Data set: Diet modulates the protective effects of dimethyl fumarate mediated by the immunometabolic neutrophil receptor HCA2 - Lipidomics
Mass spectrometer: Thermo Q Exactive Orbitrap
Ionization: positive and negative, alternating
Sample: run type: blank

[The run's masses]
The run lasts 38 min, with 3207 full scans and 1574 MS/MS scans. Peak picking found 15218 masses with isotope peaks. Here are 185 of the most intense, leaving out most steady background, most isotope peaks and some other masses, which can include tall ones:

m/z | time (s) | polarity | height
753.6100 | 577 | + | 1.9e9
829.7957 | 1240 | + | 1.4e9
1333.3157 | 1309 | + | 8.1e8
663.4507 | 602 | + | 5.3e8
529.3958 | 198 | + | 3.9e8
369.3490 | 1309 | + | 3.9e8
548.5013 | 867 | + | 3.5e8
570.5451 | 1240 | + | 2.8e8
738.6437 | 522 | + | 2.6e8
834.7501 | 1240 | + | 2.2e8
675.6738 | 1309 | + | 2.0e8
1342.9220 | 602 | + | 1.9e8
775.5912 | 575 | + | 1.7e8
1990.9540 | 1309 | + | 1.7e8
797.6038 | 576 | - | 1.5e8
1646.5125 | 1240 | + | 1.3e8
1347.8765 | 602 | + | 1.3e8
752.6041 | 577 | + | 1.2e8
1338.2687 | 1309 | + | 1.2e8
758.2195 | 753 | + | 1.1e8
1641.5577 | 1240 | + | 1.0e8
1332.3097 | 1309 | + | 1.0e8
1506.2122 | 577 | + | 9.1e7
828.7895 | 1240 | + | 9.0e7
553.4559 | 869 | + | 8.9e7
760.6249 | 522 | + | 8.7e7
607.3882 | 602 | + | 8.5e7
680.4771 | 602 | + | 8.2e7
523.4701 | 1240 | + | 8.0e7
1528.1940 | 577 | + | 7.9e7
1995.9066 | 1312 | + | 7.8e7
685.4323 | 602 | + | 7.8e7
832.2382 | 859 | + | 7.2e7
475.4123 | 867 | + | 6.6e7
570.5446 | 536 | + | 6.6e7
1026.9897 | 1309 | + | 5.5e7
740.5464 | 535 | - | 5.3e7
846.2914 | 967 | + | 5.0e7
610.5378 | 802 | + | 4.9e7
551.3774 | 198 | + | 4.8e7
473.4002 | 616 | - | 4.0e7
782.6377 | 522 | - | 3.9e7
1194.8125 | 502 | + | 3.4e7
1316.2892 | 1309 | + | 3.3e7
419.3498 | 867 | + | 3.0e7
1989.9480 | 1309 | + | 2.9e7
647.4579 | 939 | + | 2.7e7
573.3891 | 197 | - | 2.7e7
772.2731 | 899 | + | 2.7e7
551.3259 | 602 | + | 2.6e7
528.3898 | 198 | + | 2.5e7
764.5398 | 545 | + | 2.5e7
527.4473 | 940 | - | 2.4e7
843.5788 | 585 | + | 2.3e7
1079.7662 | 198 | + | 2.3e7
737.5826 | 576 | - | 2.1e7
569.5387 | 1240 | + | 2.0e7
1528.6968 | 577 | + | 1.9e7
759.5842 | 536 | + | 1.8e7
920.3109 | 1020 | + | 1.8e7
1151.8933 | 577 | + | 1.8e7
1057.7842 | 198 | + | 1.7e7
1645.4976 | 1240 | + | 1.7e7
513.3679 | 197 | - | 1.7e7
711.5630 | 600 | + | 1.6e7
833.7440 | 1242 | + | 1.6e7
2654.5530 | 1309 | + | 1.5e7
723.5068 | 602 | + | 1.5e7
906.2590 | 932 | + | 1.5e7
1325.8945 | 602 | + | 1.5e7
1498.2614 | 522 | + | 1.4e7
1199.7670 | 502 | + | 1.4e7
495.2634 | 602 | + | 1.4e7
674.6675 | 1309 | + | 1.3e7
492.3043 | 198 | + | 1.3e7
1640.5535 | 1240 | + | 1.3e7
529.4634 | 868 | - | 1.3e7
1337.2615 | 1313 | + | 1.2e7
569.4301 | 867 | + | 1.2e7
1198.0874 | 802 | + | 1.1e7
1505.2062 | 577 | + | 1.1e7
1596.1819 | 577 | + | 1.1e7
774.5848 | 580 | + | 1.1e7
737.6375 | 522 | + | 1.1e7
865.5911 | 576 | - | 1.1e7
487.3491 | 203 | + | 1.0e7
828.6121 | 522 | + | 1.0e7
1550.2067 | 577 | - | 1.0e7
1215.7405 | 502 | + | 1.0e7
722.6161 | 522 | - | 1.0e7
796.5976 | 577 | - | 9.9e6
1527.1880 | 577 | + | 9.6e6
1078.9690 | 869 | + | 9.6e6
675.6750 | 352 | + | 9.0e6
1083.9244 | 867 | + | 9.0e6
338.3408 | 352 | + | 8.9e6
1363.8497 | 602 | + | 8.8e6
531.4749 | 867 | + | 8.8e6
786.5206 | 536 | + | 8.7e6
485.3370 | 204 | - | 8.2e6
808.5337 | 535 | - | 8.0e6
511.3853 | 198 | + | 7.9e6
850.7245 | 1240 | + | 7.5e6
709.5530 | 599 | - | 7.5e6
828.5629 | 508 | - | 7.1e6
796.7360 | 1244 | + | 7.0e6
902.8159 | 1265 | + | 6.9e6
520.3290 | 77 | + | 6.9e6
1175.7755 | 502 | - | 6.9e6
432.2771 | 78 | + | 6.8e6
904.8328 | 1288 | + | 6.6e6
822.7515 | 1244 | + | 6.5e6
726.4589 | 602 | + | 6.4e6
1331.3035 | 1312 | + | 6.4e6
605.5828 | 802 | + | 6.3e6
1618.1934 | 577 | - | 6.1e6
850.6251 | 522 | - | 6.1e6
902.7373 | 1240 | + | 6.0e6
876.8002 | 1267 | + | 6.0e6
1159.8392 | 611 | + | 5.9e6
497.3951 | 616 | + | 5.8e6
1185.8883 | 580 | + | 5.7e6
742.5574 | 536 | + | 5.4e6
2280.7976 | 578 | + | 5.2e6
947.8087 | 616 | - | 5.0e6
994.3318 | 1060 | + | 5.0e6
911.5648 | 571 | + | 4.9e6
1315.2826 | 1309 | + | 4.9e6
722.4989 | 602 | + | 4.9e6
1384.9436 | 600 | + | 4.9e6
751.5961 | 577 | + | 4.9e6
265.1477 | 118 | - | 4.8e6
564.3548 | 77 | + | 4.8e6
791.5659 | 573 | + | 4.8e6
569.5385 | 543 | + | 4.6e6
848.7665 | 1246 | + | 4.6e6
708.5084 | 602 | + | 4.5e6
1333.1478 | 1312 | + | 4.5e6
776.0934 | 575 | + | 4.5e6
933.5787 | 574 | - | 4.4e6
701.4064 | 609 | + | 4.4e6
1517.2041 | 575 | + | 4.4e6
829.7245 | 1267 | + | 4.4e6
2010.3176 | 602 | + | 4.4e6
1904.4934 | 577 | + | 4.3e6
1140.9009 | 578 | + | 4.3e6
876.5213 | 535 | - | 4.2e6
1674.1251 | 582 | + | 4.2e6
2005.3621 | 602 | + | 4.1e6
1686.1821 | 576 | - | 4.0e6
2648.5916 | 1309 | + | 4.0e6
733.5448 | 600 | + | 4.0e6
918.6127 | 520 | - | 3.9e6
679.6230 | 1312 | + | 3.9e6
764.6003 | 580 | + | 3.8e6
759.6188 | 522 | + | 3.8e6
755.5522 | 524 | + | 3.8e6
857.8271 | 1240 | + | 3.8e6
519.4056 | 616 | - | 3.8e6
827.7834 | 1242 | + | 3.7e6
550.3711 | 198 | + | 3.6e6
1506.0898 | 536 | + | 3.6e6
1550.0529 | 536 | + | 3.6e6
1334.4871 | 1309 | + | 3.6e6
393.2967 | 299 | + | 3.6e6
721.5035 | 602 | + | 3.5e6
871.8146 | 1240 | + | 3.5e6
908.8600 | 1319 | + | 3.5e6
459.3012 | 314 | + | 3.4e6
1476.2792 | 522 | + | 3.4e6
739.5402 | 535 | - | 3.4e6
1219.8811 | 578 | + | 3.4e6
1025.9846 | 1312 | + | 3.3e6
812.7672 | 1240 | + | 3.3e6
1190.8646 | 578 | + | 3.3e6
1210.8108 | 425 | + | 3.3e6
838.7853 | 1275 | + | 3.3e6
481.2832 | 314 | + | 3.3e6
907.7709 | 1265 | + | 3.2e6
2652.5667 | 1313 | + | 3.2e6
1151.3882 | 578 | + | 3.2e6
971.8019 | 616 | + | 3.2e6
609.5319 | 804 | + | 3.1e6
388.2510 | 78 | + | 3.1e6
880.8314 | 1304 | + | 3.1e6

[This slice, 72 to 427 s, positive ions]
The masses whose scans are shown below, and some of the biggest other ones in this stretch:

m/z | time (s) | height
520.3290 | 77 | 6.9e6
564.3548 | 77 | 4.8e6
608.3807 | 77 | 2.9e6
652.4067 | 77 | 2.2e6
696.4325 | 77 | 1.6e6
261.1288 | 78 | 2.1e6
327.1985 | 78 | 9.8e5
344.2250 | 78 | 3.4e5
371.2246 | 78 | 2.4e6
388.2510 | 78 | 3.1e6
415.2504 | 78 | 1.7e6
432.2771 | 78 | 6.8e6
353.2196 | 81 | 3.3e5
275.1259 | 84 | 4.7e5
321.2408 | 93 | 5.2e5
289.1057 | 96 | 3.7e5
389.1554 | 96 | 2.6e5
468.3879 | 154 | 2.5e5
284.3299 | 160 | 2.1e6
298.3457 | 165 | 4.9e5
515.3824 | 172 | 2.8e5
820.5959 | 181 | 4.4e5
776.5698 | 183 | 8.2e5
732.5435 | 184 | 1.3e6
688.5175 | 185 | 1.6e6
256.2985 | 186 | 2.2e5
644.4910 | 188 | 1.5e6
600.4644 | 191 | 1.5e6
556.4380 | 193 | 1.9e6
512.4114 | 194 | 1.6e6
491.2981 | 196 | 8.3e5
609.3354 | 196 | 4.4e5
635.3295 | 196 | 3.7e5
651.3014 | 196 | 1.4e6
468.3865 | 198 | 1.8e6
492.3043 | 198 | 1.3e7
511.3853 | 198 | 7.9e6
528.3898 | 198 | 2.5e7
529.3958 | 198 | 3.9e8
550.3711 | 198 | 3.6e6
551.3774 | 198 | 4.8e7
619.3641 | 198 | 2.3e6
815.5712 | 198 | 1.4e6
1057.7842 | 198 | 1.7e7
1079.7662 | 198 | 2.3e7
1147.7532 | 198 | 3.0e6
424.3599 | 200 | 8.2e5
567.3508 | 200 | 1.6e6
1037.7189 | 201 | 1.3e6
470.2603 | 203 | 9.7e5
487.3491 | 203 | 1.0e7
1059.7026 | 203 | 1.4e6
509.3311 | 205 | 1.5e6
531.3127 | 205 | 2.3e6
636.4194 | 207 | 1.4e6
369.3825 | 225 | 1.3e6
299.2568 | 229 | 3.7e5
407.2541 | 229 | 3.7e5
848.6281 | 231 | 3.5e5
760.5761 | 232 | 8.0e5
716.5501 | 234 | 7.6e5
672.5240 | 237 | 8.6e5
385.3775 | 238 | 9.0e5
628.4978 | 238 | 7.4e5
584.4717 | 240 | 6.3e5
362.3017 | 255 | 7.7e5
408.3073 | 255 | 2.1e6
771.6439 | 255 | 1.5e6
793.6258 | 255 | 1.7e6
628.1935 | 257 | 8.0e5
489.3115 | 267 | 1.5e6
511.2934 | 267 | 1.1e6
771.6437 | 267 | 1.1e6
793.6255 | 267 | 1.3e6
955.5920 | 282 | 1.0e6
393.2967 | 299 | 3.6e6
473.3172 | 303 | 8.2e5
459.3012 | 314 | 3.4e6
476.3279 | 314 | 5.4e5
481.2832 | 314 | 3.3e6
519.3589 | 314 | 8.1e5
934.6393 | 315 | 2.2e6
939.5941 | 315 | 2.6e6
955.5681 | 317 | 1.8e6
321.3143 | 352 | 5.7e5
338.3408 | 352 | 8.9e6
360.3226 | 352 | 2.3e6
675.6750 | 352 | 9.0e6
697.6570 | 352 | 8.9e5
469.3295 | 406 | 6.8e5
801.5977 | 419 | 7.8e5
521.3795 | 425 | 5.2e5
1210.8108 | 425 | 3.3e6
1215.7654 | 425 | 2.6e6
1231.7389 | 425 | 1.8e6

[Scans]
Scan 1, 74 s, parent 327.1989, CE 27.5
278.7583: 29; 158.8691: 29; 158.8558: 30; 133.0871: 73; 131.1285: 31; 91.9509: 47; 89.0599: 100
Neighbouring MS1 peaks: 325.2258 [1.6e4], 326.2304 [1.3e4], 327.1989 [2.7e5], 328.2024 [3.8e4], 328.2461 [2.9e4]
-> [M+H]+ of C14H30O8; best candidate, uncertain: heptaethylene glycol, OCCOCCOCCOCCOCCOCCOCCO. Estimated probability 0.62.
Peaks: 89.0599 C4H9O2+; 133.0871 C6H13O3+
Ranked candidates for C14H30O8 [M+H]+: heptaethylene glycol, OCCOCCOCCOCCOCCOCCOCCO 0.62; other 0.38

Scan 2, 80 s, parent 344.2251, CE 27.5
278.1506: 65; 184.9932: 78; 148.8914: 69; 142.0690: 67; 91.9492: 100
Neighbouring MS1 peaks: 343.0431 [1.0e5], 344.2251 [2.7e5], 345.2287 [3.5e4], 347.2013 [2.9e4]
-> Best ion formula, uncertain: C18H34NO3S+. Another ion of the same compound would help confirm this.

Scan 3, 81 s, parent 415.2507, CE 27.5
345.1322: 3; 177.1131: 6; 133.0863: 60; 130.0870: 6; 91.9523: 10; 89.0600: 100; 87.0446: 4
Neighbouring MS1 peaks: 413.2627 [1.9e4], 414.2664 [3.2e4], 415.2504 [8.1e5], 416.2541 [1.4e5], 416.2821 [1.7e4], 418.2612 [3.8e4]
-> [M+H]+ of C18H38O10: Nonaethylene glycol, OCCOCCOCCOCCOCCOCCOCCOCCOCCO. Estimated probability 0.92. Likely class: Organooxygen compounds.
Peaks: 87.0446 C4H7O2+; 89.0600 C4H9O2+; 133.0863 C6H13O3+; 177.1131 C8H17O4+
Ranked candidates for C18H38O10 [M+H]+: Nonaethylene glycol, OCCOCCOCCOCCOCCOCCOCCOCCOCCO 0.92; other 0.08

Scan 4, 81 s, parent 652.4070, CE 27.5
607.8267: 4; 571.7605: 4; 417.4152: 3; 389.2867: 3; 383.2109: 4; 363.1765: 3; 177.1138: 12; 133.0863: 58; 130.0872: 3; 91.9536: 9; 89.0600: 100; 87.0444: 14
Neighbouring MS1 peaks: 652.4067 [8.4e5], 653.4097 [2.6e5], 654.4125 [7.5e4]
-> Likely HO-PEG14-OH, OCCOCCOCCOCCOCCOCCOCCOCCOCCOCCOCCOCCOCCOCCO (C28H58O15, [M+NH4]+). Estimated probability 0.84.
Peaks: 87.0444 C4H7O2+; 89.0600 C4H9O2+; 133.0863 C6H13O3+; 177.1138 C8H17O4+
Ranked candidates for C28H58O15 [M+NH4]+: HO-PEG14-OH, OCCOCCOCCOCCOCCOCCOCCOCCOCCOCCOCCOCCOCCOCCO 0.84; other 0.16

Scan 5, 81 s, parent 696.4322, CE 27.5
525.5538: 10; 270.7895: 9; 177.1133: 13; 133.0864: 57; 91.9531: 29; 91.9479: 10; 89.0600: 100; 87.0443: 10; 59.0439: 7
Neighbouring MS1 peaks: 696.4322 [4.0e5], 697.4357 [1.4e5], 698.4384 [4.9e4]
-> Likely HO-PEG15-OH, OCCOCCOCCOCCOCCOCCOCCOCCOCCOCCOCCOCCOCCOCCOCCO (C30H62O16, [M+NH4]+). Estimated probability 0.86. Likely class: Organooxygen compounds.
Peaks: 87.0443 C4H7O2+; 89.0600 C4H9O2+; 133.0864 C6H13O3+; 177.1133 C8H17O4+
Ranked candidates for C30H62O16 [M+NH4]+: HO-PEG15-OH, OCCOCCOCCOCCOCCOCCOCCOCCOCCOCCOCCOCCOCCOCCOCCO 0.86; other 0.14

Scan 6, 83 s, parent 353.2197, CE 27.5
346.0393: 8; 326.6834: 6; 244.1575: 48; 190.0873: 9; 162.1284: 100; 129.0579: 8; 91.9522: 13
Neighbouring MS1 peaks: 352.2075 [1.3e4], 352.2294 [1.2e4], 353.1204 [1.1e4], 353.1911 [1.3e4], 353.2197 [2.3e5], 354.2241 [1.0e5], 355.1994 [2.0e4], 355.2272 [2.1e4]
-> Composition C22H29N2O2+; not identified further. Estimated probability 1.00. Likely class: Oxazinanes.
Peaks: 162.1284 C11H16N+; 190.0873 C11H12NO2+

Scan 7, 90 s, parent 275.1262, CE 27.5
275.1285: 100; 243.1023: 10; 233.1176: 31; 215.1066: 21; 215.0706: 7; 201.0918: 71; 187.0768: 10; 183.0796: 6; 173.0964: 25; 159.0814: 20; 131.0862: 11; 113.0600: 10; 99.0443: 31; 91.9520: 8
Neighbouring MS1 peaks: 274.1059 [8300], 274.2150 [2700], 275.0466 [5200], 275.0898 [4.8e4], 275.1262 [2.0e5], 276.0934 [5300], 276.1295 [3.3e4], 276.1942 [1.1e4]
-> Best ion formula, uncertain: C16H19O4+. Estimated probability 0.82.
Peaks: 99.0443 C5H7O2+; 113.0600 C6H9O2+; 131.0862 C10H11+; 159.0814 C11H11O+; 173.0964 C12H13O+; 183.0796 C13H11O+ (loss of C3H8O3); 187.0768 C12H11O2+ (loss of C4H8O2); 201.0918 C13H13O2+ (loss of C3H6O2); 215.0706 C13H11O3+ (loss of C3H8O); 215.1066 C14H15O2+ (loss of C2H4O2); 233.1176 C14H17O3+ (loss of C2H2O); 243.1023 C15H15O3+ (loss of CH4O); 275.1285 C16H19O4+ precursor

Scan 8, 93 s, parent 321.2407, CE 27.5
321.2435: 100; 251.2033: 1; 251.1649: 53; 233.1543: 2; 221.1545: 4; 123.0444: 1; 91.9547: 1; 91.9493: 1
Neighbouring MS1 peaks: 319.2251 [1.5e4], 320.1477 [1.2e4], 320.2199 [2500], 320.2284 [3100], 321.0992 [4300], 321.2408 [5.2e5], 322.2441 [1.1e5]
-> Best ion formula, uncertain: C20H33O3+. Estimated probability 0.80.
Peaks: 221.1545 C14H21O2+; 233.1543 C15H21O2+ (loss of C5H12O); 251.1649 C15H23O3+ (loss of C5H10); 321.2435 C20H33O3+ precursor

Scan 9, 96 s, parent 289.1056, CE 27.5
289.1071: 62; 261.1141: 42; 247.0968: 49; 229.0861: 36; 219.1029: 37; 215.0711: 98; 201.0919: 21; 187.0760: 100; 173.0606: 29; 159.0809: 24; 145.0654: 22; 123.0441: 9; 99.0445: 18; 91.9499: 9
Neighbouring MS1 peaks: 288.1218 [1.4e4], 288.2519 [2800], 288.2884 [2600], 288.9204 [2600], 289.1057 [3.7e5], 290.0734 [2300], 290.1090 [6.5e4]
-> Best ion formula, uncertain: C16H17O5+. Estimated probability 0.78.
Peaks: 99.0445 C5H7O2+; 123.0441 C7H7O2+; 145.0654 C10H9O+; 159.0809 C11H11O+; 173.0606 C11H9O2+; 187.0760 C12H11O2+; 201.0919 C13H13O2+ (loss of C3H4O3); 215.0711 C13H11O3+ (loss of C3H6O2); 219.1029 C13H15O3+ (loss of C3H2O2); 229.0861 C14H13O3+ (loss of C2H4O2); 247.0968 C14H15O4+ (loss of C2H2O); 261.1141 C15H17O4+ (loss of CO); 289.1071 C16H17O5+ precursor

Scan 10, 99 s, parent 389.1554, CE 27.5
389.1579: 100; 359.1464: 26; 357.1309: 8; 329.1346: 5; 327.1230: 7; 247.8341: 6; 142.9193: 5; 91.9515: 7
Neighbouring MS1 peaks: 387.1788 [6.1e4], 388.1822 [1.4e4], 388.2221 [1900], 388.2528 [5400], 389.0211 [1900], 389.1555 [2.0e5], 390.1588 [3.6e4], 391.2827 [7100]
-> Best ion formula, uncertain: C19H26NaO7+. Estimated probability 0.78.
Peaks: 329.1346 C17H22NaO5+ (loss of C2H4O2); 357.1309 C18H22NaO6+ (loss of CH4O); 359.1464 C18H24NaO6+ (loss of CH2O); 389.1579 C19H26NaO7+ precursor

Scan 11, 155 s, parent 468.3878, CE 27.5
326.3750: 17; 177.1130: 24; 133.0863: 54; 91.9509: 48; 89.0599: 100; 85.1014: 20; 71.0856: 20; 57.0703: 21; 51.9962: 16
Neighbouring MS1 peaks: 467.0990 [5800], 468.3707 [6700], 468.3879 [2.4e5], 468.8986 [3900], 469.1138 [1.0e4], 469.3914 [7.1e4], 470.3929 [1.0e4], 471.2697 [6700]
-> Tentatively Hexaethylene glycol monododecyl ether, CCCCCCCCCCCCOCCOCCOCCOCCOCCOCCO or a related isomer (C24H50O7, [M+NH4]+). Estimated probability 0.52. Likely class: Organooxygen compounds.
Peaks: 57.0703 C4H9+; 71.0856 C5H11+; 85.1014 C6H13+
Ranked candidates for C24H50O7 [M+NH4]+: Hexaethylene glycol monododecyl ether, CCCCCCCCCCCCOCCOCCOCCOCCOCCOCCO 0.46; other 0.54

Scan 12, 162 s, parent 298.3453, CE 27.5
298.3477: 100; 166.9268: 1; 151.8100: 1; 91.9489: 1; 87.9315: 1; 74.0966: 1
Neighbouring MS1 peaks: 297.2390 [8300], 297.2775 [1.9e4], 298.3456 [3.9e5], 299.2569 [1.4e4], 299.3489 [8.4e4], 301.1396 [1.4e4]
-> Best ion formula, uncertain: C20H44N+.

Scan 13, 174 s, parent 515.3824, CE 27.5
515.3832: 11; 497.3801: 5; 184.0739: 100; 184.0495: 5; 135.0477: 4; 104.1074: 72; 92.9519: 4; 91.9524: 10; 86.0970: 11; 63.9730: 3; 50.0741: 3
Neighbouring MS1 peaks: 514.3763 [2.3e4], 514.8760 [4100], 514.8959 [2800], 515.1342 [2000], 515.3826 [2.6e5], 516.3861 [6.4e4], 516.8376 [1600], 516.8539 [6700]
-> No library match. Ranked ion formulas (unconfirmed): C31H51N2O4+, score 0.25.

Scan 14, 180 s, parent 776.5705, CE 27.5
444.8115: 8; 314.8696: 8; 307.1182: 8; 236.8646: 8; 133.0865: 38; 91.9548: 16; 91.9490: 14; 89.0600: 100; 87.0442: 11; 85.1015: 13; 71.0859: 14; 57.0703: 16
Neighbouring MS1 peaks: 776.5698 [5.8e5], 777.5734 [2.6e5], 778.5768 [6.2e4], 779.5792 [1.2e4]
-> C38H82NO14+; most likely C38H78O14 as [M+NH4]+. No structure assigned. Estimated probability 0.88. Likely class: Organooxygen compounds.
Peaks: 57.0703 C4H9+; 71.0859 C5H11+; 85.1015 C6H13+; 87.0442 C4H7O2+; 89.0600 C4H9O2+; 133.0865 C6H13O3+; 307.1182 C16H19O6+
Ranked candidates for C38H78O14 [M+NH4]+: CCCCCCCCCCCCOCCOCCOCCOCCOCCOCCOCCOCCOCCOCCOCCOCCOCCO 0.47; other 0.53

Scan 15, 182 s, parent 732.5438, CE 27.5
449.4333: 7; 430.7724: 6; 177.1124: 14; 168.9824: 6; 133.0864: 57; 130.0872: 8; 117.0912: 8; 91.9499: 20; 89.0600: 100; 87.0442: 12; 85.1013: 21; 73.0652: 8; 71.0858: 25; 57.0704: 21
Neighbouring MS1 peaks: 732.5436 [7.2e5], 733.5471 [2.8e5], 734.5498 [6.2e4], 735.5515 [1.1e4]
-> C36H78NO13+; most likely C36H74O13 as [M+NH4]+. No structure assigned. Estimated probability 0.89. Likely class: Organooxygen compounds.
Peaks: 57.0704 C4H9+; 71.0858 C5H11+; 73.0652 C4H9O+; 85.1013 C6H13+; 87.0442 C4H7O2+; 89.0600 C4H9O2+; 117.0912 C6H13O2+; 133.0864 C6H13O3+; 177.1124 C8H17O4+
Ranked candidates for C36H74O13 [M+NH4]+: CCCCCCCCCCCCOCCOCCOCCOCCOCCOCCOCCOCCOCCOCCOCCOCCO 0.46; other 0.54

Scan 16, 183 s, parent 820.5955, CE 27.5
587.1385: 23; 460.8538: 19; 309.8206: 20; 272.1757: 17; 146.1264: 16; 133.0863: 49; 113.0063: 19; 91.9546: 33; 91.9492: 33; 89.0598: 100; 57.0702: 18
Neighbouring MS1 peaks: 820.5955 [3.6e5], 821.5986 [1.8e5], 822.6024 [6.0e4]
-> C40H86NO15+; most likely C40H82O15 as [M+NH4]+. No structure assigned. This scan alone may not settle the call. Estimated probability 0.82.
Peaks: 57.0702 C4H9+; 89.0598 C4H9O2+; 133.0863 C6H13O3+

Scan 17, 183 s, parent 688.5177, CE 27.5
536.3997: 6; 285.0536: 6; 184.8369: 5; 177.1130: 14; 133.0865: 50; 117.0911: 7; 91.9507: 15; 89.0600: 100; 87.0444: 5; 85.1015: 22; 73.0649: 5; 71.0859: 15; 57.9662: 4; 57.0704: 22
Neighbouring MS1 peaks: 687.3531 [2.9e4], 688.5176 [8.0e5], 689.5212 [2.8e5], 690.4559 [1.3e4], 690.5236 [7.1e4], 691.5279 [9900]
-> Tentatively CCCCCCCCCCCCOCCOCCOCCOCCOCCOCCOCCOCCOCCOCCOCCO or a related isomer (C34H70O12, [M+NH4]+). Estimated probability 0.56.
Peaks: 57.0704 C4H9+; 71.0859 C5H11+; 73.0649 C4H9O+; 85.1015 C6H13+; 87.0444 C4H7O2+; 89.0600 C4H9O2+; 117.0911 C6H13O2+; 133.0865 C6H13O3+; 177.1130 C8H17O4+

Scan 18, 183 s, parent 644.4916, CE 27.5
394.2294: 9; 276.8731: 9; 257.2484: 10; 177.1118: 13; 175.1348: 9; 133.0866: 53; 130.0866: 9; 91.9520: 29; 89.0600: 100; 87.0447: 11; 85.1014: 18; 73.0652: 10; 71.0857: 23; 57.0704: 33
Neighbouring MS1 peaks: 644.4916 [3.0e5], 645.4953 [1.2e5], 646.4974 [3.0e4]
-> Tentatively CCCCCCCCCCCCOCCOCCOCCOCCOCCOCCOCCOCCOCCOCCO or a related isomer (C32H66O11, [M+NH4]+). Estimated probability 0.51. Likely class: Organooxygen compounds.
Peaks: 57.0704 C4H9+; 71.0857 C5H11+; 73.0652 C4H9O+; 85.1014 C6H13+; 87.0447 C4H7O2+; 89.0600 C4H9O2+; 133.0866 C6H13O3+; 175.1348 C9H19O3+; 177.1118 C8H17O4+; 257.2484 C16H33O2+

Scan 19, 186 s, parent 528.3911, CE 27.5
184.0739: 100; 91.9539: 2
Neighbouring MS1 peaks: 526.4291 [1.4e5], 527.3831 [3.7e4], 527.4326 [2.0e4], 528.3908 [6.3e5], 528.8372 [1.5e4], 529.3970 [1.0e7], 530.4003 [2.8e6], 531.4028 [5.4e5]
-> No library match. Formula: undetermined.

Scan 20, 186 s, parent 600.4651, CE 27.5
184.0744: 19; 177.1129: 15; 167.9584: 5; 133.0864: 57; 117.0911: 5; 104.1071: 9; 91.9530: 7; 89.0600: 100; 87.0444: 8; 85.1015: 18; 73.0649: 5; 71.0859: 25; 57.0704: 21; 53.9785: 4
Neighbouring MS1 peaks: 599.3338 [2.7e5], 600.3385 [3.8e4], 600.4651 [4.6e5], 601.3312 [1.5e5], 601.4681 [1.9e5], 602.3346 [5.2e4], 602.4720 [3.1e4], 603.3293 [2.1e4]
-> Composition C30H66NO10+; not identified further. Estimated probability 1.00. Likely class: Organooxygen compounds.
Peaks: 57.0704 C4H9+; 71.0859 C5H11+; 73.0649 C4H9O+; 85.1015 C6H13+; 87.0444 C4H7O2+; 89.0600 C4H9O2+; 117.0911 C6H13O2+; 133.0864 C6H13O3+; 177.1129 C8H17O4+

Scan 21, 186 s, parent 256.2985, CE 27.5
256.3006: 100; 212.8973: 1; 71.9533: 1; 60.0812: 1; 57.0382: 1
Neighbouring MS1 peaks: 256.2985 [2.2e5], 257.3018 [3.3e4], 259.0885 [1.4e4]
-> Best ion formula, uncertain: C17H38N+.

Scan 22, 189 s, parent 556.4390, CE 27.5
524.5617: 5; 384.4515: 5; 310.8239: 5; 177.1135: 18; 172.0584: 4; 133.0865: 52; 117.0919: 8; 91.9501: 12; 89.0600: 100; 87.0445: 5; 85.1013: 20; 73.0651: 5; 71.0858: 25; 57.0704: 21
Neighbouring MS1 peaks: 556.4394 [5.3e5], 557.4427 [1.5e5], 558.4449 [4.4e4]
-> [M+NH4]+ of C28H58O9; probably Octaethylene glycol monododecyl ether, CCCCCCCCCCCCOCCOCCOCCOCCOCCOCCOCCOCCO or a near isomer. Estimated probability 0.74. Likely class: Organooxygen compounds.
Peaks: 57.0704 C4H9+; 71.0858 C5H11+; 73.0651 C4H9O+; 85.1013 C6H13+; 87.0445 C4H7O2+; 89.0600 C4H9O2+; 117.0919 C6H13O2+; 133.0865 C6H13O3+; 177.1135 C8H17O4+

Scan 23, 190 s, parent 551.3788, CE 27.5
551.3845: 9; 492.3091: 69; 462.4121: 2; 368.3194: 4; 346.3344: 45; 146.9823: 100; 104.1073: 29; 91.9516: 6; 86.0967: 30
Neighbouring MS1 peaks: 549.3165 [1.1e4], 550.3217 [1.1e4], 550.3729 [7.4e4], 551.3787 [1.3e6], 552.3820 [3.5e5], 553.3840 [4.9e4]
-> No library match. Formula: undetermined. Losses from the precursor: C3H9N to 492.3091.

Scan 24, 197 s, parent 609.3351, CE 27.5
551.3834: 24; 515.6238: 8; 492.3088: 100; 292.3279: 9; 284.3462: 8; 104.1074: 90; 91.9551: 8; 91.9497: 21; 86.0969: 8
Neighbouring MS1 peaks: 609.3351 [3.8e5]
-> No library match. Formula: undetermined.

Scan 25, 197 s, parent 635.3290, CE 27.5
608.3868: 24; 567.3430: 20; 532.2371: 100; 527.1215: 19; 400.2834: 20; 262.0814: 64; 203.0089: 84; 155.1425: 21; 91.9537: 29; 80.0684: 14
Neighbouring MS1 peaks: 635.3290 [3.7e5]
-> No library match. Ranked ion formulas (unconfirmed): C34H48N2NaO8+, score 0.18.

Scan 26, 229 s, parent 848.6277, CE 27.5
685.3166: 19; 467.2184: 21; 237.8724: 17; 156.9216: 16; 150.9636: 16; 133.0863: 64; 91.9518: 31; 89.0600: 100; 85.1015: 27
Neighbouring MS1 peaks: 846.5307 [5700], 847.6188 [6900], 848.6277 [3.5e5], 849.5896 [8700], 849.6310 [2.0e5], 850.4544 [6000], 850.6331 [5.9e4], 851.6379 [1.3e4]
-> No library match. Formula: undetermined.

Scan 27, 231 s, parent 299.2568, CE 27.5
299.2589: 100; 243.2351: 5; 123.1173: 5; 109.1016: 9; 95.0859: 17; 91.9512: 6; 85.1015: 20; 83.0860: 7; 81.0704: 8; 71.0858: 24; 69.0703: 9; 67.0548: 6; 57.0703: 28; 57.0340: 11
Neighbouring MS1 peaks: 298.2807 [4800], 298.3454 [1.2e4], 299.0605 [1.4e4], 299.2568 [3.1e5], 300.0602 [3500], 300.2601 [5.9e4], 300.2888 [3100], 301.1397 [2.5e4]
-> Composition C18H35O3+; not identified further. Estimated probability 1.00. Likely class: Glycerolipids.
Peaks: 57.0340 C3H5O+; 57.0703 C4H9+; 67.0548 C5H7+; 69.0703 C5H9+; 71.0858 C5H11+; 81.0704 C6H9+; 83.0860 C6H11+; 85.1015 C6H13+; 95.0859 C7H11+; 109.1016 C8H13+; 123.1173 C9H15+; 243.2351 C15H31O2+ (loss of C3H4O); 299.2589 C18H35O3+ precursor

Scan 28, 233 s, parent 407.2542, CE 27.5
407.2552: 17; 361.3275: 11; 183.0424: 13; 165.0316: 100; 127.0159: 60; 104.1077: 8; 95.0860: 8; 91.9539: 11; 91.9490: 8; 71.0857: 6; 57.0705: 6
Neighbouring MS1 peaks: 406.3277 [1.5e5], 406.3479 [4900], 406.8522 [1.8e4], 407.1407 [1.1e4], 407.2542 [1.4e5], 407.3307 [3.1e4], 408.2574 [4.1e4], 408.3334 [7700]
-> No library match. Ranked ion formulas (unconfirmed): C22H35N2O5+, score 0.24.

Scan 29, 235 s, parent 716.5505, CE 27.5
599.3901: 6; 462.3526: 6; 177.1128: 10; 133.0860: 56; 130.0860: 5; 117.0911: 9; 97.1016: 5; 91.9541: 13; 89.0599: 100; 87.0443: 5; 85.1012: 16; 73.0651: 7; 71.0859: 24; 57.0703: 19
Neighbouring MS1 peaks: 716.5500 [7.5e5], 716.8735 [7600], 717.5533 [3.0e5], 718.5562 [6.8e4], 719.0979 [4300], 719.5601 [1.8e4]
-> Tentatively CCCCCCCCCCCCCCOCCOCCOCCOCCOCCOCCOCCOCCOCCOCCOCCO or a related isomer (C36H74O12, [M+NH4]+). Estimated probability 0.56. Likely class: Organooxygen compounds.
Peaks: 57.0703 C4H9+; 71.0859 C5H11+; 73.0651 C4H9O+; 85.1012 C6H13+; 87.0443 C4H7O2+; 89.0599 C4H9O2+; 97.1016 C7H13+; 117.0911 C6H13O2+; 133.0860 C6H13O3+; 177.1128 C8H17O4+

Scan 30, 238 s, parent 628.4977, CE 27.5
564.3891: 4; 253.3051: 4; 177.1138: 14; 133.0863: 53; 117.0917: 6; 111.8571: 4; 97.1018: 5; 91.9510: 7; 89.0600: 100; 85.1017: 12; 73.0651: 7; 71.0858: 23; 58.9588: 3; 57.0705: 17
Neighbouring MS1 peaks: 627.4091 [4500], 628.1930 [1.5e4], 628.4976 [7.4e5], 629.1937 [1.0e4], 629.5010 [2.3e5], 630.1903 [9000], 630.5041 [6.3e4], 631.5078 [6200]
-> C32H70NO10+; most likely C32H66O10 as [M+NH4]+. No structure assigned. Estimated probability 0.96. Likely class: Organooxygen compounds.
Peaks: 57.0705 C4H9+; 71.0858 C5H11+; 73.0651 C4H9O+; 85.1017 C6H13+; 89.0600 C4H9O2+; 97.1018 C7H13+; 117.0917 C6H13O2+; 133.0863 C6H13O3+; 177.1138 C8H17O4+
Ranked candidates for C32H66O10 [M+NH4]+: CCCCCCCCCCCCCCOCCOCCOCCOCCOCCOCCOCCOCCOCCO 0.50; other 0.50

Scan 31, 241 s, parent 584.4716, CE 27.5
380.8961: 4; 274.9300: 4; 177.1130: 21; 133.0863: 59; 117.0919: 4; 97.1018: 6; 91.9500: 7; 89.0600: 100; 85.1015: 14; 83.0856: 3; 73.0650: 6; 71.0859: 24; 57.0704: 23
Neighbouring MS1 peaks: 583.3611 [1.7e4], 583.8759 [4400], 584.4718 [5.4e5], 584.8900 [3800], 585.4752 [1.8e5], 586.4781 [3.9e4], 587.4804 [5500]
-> Tentatively CCCCCCCCCCCCCCOCCOCCOCCOCCOCCOCCOCCOCCO or a related isomer (C30H62O9, [M+NH4]+). Estimated probability 0.61. Likely class: Organooxygen compounds.
Peaks: 57.0704 C4H9+; 71.0859 C5H11+; 73.0650 C4H9O+; 85.1015 C6H13+; 89.0600 C4H9O2+; 97.1018 C7H13+; 117.0919 C6H13O2+; 133.0863 C6H13O3+; 177.1130 C8H17O4+

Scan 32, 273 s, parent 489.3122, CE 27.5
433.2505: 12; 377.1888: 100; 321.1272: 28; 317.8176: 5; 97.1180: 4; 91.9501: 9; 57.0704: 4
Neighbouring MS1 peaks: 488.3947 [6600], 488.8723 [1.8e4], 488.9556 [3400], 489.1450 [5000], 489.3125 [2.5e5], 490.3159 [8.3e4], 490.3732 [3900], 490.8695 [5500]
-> C29H46O4P+; most likely C29H45O4P as [M+H]+. No structure assigned. Estimated probability 0.91.
Peaks: 57.0704 C4H9+; 321.1272 C17H22O4P+; 377.1888 C21H30O4P+; 433.2505 C25H38O4P+ (loss of C4H8)
Ranked candidates for C29H45O4P [M+H]+: bis(2,4-ditert-butylphenyl) methyl phosphate, COP(=O)(Oc1ccc(C(C)(C)C)cc1C(C)(C)C)Oc1ccc(C(C)(C)C)cc1C(C)(C)C 0.37; other 0.63

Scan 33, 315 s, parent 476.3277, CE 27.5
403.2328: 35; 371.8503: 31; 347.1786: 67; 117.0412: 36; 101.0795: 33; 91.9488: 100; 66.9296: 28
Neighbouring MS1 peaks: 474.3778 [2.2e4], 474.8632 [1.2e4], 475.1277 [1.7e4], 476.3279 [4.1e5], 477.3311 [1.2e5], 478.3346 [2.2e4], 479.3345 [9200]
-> Composition C28H47NO3P+; not identified further. Another ion of the same compound would help confirm this. Much of the strong signal is not assigned to this ion.

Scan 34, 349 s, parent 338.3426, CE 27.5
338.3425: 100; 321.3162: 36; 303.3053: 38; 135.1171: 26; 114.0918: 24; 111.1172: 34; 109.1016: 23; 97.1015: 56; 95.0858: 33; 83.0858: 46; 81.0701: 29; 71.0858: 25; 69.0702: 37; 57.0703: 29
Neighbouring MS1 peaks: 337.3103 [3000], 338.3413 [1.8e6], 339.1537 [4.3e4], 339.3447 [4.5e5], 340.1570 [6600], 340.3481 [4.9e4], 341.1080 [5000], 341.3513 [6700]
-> [M+H]+ of FA 22:1 amide, C22H43NO; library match, given at the level the spectrum supports. The chain is known only by its carbons and double bonds. Compound class: fatty acid amide.
Peaks: 57.0703 C4H9+; 69.0702 C5H9+; 71.0858 C5H11+; 81.0701 C6H9+; 83.0858 C6H11+; 95.0858 C7H11+; 97.1015 C7H13+; 109.1016 C8H13+; 111.1172 C8H15+; 114.0918 C6H12NO+; 135.1171 C10H15+; 303.3053 C22H39+ (loss of H2O + NH3); 321.3162 C22H41O+ (loss of NH3); 338.3425 C22H44NO+ precursor

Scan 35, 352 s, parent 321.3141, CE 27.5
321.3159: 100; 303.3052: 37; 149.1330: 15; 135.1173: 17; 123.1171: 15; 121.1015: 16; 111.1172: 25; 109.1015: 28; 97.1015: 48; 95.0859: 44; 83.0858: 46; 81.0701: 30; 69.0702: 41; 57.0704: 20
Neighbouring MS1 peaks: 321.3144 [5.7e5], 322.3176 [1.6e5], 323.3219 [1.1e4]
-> Elutes with scan 34, and the two masses fit one molecule, C22H43NO, as [M+H]+ there and [M+H-NH3]+ here. That would make the ion C22H41O+.
Peaks: 57.0704 C4H9+; 69.0702 C5H9+; 81.0701 C6H9+; 83.0858 C6H11+; 95.0859 C7H11+; 97.1015 C7H13+; 109.1015 C8H13+; 111.1172 C8H15+; 121.1015 C9H13+; 123.1171 C9H15+; 135.1173 C10H15+; 149.1330 C11H17+; 303.3052 C22H39+ (loss of H2O); 321.3159 C22H41O+ precursor

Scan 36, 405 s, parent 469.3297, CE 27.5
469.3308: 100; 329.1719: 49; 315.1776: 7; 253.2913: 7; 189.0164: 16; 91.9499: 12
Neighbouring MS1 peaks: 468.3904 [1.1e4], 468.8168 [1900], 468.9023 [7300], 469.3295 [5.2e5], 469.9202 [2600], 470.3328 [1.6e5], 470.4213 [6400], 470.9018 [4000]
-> Best ion formula, uncertain: C28H46NaO4+. Estimated probability 0.51.
Peaks: 189.0164 C8H6NaO4+; 253.2913 C18H37+; 329.1719 C18H26NaO4+; 469.3308 C28H46NaO4+ precursor
Ranked candidates for C28H46O4 [M+Na]+: Didecyl phthalate, CCCCCCCCCCOC(=O)c1ccccc1C(=O)OCCCCCCCCCC 0.34; other 0.66

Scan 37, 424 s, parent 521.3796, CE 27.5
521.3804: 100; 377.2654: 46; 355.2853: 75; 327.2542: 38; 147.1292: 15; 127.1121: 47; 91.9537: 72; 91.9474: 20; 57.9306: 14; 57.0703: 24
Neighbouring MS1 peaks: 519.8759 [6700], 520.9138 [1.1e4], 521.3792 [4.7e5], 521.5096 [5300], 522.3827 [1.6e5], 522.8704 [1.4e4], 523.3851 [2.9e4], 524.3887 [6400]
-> C29H54NaO6+; most likely C29H54O6 as [M+Na]+. No structure assigned. Estimated probability 0.99. Likely class: Glycerolipids.
Peaks: 57.0703 C4H9+; 127.1121 C8H15O+; 377.2654 C21H38NaO4+; 521.3804 C29H54NaO6+ precursor

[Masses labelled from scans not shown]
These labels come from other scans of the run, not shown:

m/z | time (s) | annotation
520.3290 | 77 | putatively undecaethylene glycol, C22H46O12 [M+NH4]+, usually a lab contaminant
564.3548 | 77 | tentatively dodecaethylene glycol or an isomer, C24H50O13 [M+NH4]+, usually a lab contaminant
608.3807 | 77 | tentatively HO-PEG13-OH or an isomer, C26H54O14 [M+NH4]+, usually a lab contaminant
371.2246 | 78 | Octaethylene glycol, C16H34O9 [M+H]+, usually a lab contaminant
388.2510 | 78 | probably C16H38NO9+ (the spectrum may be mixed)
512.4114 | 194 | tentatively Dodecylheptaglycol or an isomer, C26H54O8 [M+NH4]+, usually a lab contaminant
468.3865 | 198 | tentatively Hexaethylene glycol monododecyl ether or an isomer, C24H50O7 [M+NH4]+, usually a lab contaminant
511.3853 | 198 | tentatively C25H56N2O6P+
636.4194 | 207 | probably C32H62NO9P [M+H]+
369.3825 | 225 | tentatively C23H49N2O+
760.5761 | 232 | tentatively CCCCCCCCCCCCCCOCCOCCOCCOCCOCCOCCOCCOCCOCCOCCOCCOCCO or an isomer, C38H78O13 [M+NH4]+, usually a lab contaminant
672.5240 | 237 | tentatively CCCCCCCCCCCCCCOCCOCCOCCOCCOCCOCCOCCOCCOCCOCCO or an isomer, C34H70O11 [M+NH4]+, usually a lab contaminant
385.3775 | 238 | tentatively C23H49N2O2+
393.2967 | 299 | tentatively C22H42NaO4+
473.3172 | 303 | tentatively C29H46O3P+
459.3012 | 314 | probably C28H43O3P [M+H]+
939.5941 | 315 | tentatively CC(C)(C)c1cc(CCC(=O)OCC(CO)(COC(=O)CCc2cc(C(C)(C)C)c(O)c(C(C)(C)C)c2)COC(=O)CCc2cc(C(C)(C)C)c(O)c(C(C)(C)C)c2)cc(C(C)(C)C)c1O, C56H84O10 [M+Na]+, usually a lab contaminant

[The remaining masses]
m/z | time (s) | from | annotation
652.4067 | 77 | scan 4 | likely HO-PEG14-OH, C28H58O15 [M+NH4]+, usually a lab contaminant
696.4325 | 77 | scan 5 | likely HO-PEG15-OH, C30H62O16 [M+NH4]+, usually a lab contaminant
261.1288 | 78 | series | likely an ethoxylated polymer, one of a series 44.026 Da apart in neutral mass
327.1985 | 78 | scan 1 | tentatively heptaethylene glycol, C14H30O8 [M+H]+, usually a lab contaminant
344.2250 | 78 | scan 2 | tentatively C18H34NO3S+
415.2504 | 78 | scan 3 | Nonaethylene glycol, C18H38O10 [M+H]+, usually a lab contaminant
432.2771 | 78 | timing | probably [M+NH4]+ of the molecule that gives 415.2504 (Nonaethylene glycol), usually a lab contaminant
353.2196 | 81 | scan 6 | C22H29N2O2+
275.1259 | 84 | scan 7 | tentatively C16H19O4+
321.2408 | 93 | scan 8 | tentatively C20H33O3+
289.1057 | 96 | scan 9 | tentatively C16H17O5+
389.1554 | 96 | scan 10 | tentatively C19H26NaO7+
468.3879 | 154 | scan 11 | tentatively Hexaethylene glycol monododecyl ether or an isomer, C24H50O7 [M+NH4]+, usually a lab contaminant
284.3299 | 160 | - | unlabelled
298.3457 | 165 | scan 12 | tentatively C20H44N+
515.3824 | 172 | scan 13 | unlabelled
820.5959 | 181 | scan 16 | probably C40H82O15 [M+NH4]+, in a PEG-type series, so probably a contaminant
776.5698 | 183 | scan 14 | probably C38H78O14 [M+NH4]+, in a PEG-type series, so probably a contaminant
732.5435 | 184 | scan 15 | probably C36H74O13 [M+NH4]+, in a PEG-type series, so probably a contaminant
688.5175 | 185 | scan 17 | tentatively CCCCCCCCCCCCOCCOCCOCCOCCOCCOCCOCCOCCOCCOCCOCCO or an isomer, C34H70O12 [M+NH4]+, usually a lab contaminant
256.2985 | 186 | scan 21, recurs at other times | tentatively C17H38N+ (perhaps background, or a peak's tail)
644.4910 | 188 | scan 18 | tentatively CCCCCCCCCCCCOCCOCCOCCOCCOCCOCCOCCOCCOCCOCCO or an isomer, C32H66O11 [M+NH4]+, usually a lab contaminant
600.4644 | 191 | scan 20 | C30H66NO10+, in a PEG-type series, so probably a contaminant
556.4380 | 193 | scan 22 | likely Octaethylene glycol monododecyl ether or an isomer, C28H58O9 [M+NH4]+, usually a lab contaminant
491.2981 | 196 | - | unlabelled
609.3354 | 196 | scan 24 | unlabelled
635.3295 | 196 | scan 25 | unlabelled
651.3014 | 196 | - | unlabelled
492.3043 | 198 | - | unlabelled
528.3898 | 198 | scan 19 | unlabelled
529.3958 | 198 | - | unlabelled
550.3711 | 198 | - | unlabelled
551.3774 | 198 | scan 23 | unlabelled
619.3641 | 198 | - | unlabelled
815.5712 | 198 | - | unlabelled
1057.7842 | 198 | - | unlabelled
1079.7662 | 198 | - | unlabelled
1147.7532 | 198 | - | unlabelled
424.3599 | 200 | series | likely an ethoxylated polymer, one of a series 44.026 Da apart in neutral mass
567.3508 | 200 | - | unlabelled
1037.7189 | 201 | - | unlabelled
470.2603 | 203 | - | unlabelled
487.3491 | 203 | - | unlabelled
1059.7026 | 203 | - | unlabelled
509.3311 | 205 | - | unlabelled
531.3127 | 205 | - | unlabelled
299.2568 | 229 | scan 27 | C18H35O3+
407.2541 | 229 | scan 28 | unlabelled
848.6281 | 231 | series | likely an ethoxylated polymer, one of a series 44.026 Da apart in neutral mass
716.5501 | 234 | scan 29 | tentatively CCCCCCCCCCCCCCOCCOCCOCCOCCOCCOCCOCCOCCOCCOCCOCCO or an isomer, C36H74O12 [M+NH4]+, usually a lab contaminant
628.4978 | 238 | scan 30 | probably C32H66O10 [M+NH4]+, in a PEG-type series, so probably a contaminant
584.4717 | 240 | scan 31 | tentatively CCCCCCCCCCCCCCOCCOCCOCCOCCOCCOCCOCCOCCO or an isomer, C30H62O9 [M+NH4]+, usually a lab contaminant
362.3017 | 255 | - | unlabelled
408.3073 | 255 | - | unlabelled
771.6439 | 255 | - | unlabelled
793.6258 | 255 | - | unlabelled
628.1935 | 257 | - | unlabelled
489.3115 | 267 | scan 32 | probably C29H45O4P [M+H]+
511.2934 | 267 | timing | probably [M+Na]+ of the molecule that gives 489.3115 (C29H45O4P)
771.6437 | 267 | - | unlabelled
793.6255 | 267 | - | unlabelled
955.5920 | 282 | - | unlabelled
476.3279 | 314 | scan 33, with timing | probably [M+NH4]+ of the molecule that gives 459.3012 (C28H43O3P)
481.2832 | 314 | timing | probably [M+Na]+ of the molecule that gives 459.3012 (C28H43O3P)
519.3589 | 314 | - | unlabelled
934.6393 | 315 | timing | probably [M+NH4]+ of the molecule that gives 939.5941 (C56H84O10), usually a lab contaminant
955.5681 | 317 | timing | probably [M+K]+ of the molecule that gives 939.5941 (C56H84O10), usually a lab contaminant
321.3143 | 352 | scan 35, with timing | probably [M+H-NH3]+ of the molecule that gives 338.3408 (putatively FA 22:1 amide), usually a lab contaminant
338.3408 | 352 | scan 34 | putatively FA 22:1 amide, C22H43NO [M+H]+, usually a lab contaminant
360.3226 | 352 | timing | probably [M+Na]+ of the molecule that gives 338.3408 (putatively FA 22:1 amide), usually a lab contaminant
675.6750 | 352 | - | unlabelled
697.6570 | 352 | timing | probably [2M+Na]+ of the molecule that gives 338.3408 (putatively FA 22:1 amide), usually a lab contaminant
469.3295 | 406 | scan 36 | tentatively C28H46NaO4+
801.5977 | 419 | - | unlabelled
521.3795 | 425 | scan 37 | probably C29H54O6 [M+Na]+
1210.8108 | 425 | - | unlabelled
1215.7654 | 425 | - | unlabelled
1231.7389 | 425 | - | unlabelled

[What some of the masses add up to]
- At 78 s, 2 masses probably come from one molecule, Nonaethylene glycol (C18H38O10), usually a lab contaminant: 415.2504 [M+H]+ and 432.2771 [M+NH4]+.
- At 267 s, 2 masses probably come from one molecule, C29H45O4P: 489.3115 [M+H]+ and 511.2934 [M+Na]+.
- At 314 s, 3 masses probably come from one molecule, C28H43O3P: 459.3012 [M+H]+, 481.2832 [M+Na]+ and 476.3279 [M+NH4]+.
- At 315 s, 3 masses probably come from one molecule, tentatively CC(C)(C)c1cc(CCC(=O)OCC(CO)(COC(=O)CCc2cc(C(C)(C)C)c(O)c(C(C)(C)C)c2)COC(=O)CCc2cc(C(C)(C)C)c(O)c(C(C)(C)C)c2)cc(C(C)(C)C)c1O (C56H84O10), usually a lab contaminant: 939.5941 [M+Na]+, 934.6393 [M+NH4]+ and 955.5681 [M+K]+.
- At 352 s, 4 masses probably come from one molecule, putatively FA 22:1 amide (C22H43NO), usually a lab contaminant: 338.3408 [M+H]+, 360.3226 [M+Na]+, 697.6570 [2M+Na]+ and 321.3143 [M+H-NH3]+.